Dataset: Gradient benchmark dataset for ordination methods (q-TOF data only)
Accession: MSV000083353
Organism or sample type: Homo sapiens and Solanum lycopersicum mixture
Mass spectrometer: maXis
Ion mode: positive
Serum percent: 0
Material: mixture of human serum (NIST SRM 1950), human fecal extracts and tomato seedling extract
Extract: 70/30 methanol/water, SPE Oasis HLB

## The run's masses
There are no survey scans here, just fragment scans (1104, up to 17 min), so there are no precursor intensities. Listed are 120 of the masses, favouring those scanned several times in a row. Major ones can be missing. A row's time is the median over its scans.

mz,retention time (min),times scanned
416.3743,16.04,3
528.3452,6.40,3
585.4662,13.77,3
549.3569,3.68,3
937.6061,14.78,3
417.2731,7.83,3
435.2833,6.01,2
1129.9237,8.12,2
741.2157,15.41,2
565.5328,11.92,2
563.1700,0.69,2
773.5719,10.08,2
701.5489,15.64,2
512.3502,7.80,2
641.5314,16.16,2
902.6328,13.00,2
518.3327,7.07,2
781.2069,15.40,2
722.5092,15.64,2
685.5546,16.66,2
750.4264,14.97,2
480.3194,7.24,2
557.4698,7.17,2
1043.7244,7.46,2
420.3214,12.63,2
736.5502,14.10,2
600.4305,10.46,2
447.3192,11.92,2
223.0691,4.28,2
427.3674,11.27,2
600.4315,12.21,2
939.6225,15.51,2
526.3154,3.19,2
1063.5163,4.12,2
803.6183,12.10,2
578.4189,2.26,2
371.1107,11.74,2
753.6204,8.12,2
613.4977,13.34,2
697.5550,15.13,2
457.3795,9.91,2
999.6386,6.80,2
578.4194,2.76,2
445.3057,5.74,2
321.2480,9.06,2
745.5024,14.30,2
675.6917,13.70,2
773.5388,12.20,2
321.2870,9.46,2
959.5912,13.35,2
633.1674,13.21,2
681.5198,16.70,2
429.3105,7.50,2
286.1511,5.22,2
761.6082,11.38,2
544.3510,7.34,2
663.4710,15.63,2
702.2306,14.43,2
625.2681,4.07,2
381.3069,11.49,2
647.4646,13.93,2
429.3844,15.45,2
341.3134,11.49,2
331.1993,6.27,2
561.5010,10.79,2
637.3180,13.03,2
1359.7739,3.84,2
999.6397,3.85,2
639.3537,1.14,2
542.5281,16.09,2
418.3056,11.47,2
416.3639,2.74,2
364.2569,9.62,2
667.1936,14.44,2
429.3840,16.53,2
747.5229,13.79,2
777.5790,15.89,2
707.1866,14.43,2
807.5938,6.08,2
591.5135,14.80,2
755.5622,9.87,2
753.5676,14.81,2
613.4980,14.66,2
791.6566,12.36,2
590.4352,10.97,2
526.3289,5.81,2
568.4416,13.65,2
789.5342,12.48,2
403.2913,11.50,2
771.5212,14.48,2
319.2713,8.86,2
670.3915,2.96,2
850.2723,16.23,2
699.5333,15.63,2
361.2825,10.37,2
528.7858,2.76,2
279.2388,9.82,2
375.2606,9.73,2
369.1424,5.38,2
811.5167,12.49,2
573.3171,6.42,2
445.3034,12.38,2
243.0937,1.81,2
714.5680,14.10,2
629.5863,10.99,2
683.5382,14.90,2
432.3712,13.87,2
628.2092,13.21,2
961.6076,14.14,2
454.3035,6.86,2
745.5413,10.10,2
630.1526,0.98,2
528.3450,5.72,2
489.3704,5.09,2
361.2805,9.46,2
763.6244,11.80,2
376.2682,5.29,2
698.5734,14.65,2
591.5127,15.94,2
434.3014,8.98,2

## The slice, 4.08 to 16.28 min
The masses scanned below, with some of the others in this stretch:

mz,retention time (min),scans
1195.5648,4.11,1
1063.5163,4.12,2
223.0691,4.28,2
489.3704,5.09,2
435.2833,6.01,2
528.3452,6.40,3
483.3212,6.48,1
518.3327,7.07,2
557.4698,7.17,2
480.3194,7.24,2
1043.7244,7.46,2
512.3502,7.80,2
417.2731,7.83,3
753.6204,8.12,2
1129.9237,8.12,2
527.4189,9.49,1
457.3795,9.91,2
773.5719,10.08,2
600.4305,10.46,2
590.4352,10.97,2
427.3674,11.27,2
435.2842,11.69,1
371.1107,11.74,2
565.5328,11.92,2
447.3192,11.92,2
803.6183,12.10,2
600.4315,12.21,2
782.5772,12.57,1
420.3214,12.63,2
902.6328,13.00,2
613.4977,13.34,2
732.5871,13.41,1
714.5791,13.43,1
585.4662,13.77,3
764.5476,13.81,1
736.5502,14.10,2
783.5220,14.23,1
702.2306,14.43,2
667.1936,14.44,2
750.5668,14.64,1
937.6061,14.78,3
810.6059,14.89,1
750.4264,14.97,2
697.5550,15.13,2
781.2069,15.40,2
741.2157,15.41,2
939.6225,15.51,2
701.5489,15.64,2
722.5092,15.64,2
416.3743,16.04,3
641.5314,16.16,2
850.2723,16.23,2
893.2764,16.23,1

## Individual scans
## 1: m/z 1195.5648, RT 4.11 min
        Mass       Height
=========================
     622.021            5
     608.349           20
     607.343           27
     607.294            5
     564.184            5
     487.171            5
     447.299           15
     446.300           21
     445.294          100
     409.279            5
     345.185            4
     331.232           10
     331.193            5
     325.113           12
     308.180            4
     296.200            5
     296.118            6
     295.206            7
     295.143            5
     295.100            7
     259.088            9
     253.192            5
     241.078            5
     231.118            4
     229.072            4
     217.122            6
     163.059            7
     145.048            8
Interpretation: Best ion formula, uncertain: C56H91O27+. (p = 0.59).
Peaks:
445.294 C27H41O5+
409.279 C20H41O8+
345.185 C24H25O2+
331.193 C20H27O4+
325.113 C12H21O10+
295.206 C21H27O+
253.192 C19H25+
231.118 C18H15+
229.072 C10H13O6+
217.122 C14H17O2+
163.059 C6H11O5+
145.048 C6H9O4+

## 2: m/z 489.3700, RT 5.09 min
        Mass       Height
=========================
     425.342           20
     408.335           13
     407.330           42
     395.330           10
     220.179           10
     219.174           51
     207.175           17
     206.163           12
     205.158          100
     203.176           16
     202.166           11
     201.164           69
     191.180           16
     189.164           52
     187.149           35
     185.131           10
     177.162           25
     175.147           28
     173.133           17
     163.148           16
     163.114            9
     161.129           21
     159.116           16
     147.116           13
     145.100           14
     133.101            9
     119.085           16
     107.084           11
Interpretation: Best ion formula, uncertain: C29H49N2O4+. This ion alone may not settle the call. (p = 0.51).
Peaks:
219.174 C15H23O+
207.175 C14H23O+
205.158 C14H21O+
203.176 C10H23N2O2+
201.164 C15H21+
191.180 C14H23+
189.164 C14H21+
187.149 C14H19+
185.131 C14H17+
177.162 C13H21+
175.147 C13H19+
173.133 C13H17+
163.148 C12H19+
161.129 C7H17N2O2+
159.116 C12H15+
147.116 C11H15+
145.100 C11H13+
133.101 C10H13+
119.085 C9H11+
107.084 C8H11+

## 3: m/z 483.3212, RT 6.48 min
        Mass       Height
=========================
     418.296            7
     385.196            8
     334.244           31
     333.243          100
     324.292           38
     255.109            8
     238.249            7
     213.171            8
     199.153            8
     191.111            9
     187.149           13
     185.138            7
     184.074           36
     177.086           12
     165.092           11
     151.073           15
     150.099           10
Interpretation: Best ion formula, uncertain: C22H48N2O7P+. This ion alone may not settle the call. (p = 0.51).
Peaks:
324.292 C20H38NO2+
255.109 C8H20N2O5P+
187.149 C14H19+
177.086 C6H13N2O4+
165.092 C10H13O2+
151.073 C9H11O2+

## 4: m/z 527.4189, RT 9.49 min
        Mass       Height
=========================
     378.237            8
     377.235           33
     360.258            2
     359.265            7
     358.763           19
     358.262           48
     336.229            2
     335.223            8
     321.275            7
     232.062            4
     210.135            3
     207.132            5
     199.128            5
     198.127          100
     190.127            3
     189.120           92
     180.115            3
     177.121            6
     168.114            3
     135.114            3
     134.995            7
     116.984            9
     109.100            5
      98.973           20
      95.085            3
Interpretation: Best ion formula, uncertain: C26H60N2O6P+. This ion alone may not settle the call.

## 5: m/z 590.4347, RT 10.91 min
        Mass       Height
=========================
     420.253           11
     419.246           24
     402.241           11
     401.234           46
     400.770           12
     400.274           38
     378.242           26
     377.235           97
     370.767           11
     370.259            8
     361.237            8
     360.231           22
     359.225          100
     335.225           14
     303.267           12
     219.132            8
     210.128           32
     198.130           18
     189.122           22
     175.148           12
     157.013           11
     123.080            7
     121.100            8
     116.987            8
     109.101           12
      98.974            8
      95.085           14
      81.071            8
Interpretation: Best ion formula, uncertain: C33H61NNaO6+. This ion alone may not settle the call. (p = 0.63).
Peaks:
400.274 C21H38NO6+
335.225 C20H31O4+
210.128 C15H16N+
198.130 C14H16N+
157.013 C6H5O5+
123.080 C8H11O+
109.101 C8H13+
81.071 C6H9+

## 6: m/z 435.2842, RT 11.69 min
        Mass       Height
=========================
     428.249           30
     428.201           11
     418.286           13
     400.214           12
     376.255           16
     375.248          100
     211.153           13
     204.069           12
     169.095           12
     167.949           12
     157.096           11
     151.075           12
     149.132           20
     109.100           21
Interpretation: Best ion formula, uncertain: C27H40NaO3+. This ion alone may not settle the call.

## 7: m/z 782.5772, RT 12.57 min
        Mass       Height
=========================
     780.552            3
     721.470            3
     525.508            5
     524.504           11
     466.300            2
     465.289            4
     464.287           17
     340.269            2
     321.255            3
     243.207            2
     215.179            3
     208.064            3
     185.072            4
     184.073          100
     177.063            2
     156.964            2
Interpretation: Likely the lipid PC 36:4 (C44H80NO8P, [M+H]+). (p = 0.73).
Peaks:
524.504 C33H66NO3+
464.287 C26H43NO4P+
184.073 C5H15NO4P+

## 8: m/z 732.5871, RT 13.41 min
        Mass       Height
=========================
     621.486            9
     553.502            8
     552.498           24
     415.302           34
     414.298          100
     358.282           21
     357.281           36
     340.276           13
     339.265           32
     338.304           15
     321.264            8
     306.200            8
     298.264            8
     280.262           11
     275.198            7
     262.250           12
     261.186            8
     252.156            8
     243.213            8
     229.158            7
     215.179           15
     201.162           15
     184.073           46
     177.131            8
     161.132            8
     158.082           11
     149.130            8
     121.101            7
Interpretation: Tentatively the lipid PC O-33:1 (C41H82NO7P, [M+H]+). This scan alone may not settle the call. (p = 0.69).
Peaks:
621.486 C34H70O7P+
552.498 C34H66NO4+
414.298 C19H45NO6P+
357.281 C24H37O2+
338.304 C21H40NO2+
280.262 C18H34NO+
275.198 C18H27O2+
262.250 C18H32N+
261.186 C17H25O2+
243.213 C18H27+
229.158 C16H21O+
215.179 C16H23+
201.162 C15H21+
161.132 C12H17+
158.082 C7H12NO3+
121.101 C9H13+

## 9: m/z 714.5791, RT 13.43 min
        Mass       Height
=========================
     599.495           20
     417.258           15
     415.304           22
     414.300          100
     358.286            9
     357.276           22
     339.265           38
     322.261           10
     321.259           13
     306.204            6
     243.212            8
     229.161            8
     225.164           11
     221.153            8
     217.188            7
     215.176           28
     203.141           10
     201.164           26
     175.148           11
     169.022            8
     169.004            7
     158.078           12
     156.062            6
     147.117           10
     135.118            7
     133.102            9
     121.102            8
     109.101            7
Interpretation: Appears at about the same time as scan 8, and together they fit one molecule, C41H82NO7P, as [M+H]+ there and [M+H-H2O]+ here. The ion is then C41H81NO6P+.
Peaks:
414.300 C19H45NO6P+
357.276 C24H37O2+
321.259 C24H33+
243.212 C18H27+
229.161 C16H21O+
221.153 C14H21O2+
203.141 C14H19O+
201.164 C15H21+
175.148 C13H19+
169.004 C7H6O3P+
147.117 C11H15+
135.118 C10H15+
133.102 C10H13+
121.102 C9H13+
109.101 C8H13+

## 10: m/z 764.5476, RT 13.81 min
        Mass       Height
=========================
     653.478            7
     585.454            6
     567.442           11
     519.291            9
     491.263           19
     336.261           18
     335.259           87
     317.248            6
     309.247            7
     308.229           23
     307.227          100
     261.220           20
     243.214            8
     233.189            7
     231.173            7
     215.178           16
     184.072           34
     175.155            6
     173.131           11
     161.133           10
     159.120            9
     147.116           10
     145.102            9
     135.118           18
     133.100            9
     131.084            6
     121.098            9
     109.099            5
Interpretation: Best ion formula, uncertain: C40H79NO10P+. The call may need more than this one scan. (p = 0.51).
Peaks:
653.478 C34H70O9P+
335.259 C21H35O3+
317.248 C21H33O2+
307.227 C19H31O3+
261.220 C18H29O+
233.189 C16H25O+
231.173 C16H23O+
215.178 C16H23+
184.072 C5H15NO4P+
173.131 C13H17+
161.133 C12H17+
147.116 C11H15+
145.102 C11H13+
135.118 C10H15+
133.100 C10H13+
131.084 C10H11+
109.099 C8H13+

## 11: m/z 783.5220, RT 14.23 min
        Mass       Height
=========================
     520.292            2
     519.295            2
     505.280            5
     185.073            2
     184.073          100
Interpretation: Tentatively the lipid PC 34:6;O (C42H72NO9P, [M+NH4]+). This scan alone may not settle the call. (p = 0.62).
Peaks:
184.073 C5H15NO4P+

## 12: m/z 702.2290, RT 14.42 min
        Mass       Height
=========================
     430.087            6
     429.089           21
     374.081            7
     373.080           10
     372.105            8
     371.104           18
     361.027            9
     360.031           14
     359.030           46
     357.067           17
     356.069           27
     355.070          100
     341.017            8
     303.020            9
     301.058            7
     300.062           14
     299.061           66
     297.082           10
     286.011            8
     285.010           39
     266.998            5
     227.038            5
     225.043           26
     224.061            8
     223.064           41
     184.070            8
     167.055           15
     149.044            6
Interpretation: Likely siloxane background ion. (p = 0.95)

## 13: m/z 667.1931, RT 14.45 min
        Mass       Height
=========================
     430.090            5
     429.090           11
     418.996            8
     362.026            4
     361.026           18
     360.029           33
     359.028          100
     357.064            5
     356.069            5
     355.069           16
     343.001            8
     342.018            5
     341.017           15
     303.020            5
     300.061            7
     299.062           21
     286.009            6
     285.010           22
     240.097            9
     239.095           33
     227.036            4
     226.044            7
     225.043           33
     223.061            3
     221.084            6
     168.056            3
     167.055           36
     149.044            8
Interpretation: Likely siloxane background ion. (p = 0.95)

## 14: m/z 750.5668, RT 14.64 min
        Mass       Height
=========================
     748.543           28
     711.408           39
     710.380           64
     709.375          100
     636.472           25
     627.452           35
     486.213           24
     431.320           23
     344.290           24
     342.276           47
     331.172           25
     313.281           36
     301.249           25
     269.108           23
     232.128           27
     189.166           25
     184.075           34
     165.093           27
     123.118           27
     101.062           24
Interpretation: Best ion formula, uncertain: C40H81NO9P+.

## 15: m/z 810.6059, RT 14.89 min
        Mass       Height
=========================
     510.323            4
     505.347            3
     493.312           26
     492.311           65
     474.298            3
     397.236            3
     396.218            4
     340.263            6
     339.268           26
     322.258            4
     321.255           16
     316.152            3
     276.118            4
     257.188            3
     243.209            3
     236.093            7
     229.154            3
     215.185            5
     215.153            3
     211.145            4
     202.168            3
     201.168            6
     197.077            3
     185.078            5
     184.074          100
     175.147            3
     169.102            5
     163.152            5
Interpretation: Best ion formula, uncertain: C46H85NO8P+. (p = 0.68).
Peaks:
492.311 C24H47NO7P+
236.093 C12H14NO4+
169.102 C13H13+

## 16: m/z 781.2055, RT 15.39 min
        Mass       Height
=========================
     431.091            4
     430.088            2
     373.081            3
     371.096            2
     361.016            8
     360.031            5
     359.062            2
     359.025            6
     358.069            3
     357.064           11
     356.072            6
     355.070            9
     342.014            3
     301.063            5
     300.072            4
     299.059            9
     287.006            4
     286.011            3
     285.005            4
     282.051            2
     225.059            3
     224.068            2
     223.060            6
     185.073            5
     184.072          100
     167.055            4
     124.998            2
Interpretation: Likely siloxane background ion. This scan alone may not settle the call. (p = 0.93)

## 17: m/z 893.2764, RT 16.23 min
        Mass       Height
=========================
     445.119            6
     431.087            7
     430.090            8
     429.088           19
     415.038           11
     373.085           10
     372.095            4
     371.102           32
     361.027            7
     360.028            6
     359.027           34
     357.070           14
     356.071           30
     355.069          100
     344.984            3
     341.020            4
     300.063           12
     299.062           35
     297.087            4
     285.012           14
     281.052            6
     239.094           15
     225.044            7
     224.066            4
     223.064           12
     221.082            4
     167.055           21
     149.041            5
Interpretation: Likely siloxane background ion. (p = 0.95)

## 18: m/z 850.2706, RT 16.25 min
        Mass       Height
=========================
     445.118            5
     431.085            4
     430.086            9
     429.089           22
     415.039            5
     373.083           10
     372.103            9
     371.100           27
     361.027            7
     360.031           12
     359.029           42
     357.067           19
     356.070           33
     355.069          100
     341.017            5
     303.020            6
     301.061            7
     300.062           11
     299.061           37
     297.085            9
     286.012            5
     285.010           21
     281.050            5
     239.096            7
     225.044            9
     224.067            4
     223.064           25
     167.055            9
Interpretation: Likely siloxane background ion. (p = 0.95)

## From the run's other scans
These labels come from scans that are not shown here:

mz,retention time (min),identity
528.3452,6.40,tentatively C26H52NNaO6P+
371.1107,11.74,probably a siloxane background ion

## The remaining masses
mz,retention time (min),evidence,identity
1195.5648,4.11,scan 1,tentatively C56H91O27+
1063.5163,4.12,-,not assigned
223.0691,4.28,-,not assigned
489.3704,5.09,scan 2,tentatively C29H49N2O4+
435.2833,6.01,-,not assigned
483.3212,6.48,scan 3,tentatively C22H48N2O7P+
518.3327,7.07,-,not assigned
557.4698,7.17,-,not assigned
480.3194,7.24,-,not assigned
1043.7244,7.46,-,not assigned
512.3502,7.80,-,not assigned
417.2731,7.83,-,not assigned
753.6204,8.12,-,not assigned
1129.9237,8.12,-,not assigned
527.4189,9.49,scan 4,tentatively C26H60N2O6P+
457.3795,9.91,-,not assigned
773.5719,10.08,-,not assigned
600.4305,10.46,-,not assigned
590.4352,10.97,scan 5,tentatively C33H61NNaO6+
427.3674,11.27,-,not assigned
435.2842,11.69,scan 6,tentatively C27H40NaO3+
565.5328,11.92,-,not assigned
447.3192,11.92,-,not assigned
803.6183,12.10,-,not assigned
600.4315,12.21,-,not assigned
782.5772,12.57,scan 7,"likely PC 36:4, C44H80NO8P [M+H]+"
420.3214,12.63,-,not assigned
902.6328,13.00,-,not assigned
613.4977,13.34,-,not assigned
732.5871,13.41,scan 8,"tentatively PC O-33:1, C41H82NO7P [M+H]+"
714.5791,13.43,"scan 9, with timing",probably [M+H-H2O]+ of the molecule that gives 732.5871 (tentatively PC O-33:1)
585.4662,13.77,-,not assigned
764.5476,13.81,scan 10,tentatively C40H79NO10P+
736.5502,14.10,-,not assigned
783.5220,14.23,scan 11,"tentatively PC 34:6;O, C42H72NO9P [M+NH4]+"
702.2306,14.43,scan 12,probably a siloxane background ion
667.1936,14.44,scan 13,probably a siloxane background ion
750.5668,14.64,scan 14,tentatively C40H81NO9P+
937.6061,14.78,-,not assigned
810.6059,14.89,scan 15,tentatively C46H85NO8P+
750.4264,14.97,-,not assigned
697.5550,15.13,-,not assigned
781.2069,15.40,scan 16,probably a siloxane background ion
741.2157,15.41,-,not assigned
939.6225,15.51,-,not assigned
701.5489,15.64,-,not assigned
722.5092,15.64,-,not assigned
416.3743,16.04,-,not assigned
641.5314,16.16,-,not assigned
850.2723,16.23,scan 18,probably a siloxane background ion
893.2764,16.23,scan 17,probably a siloxane background ion

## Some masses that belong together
- At 13.41 min, 2 masses probably come from one molecule, tentatively PC O-33:1 (C41H82NO7P): 732.5871 [M+H]+ and 714.5791 [M+H-H2O]+.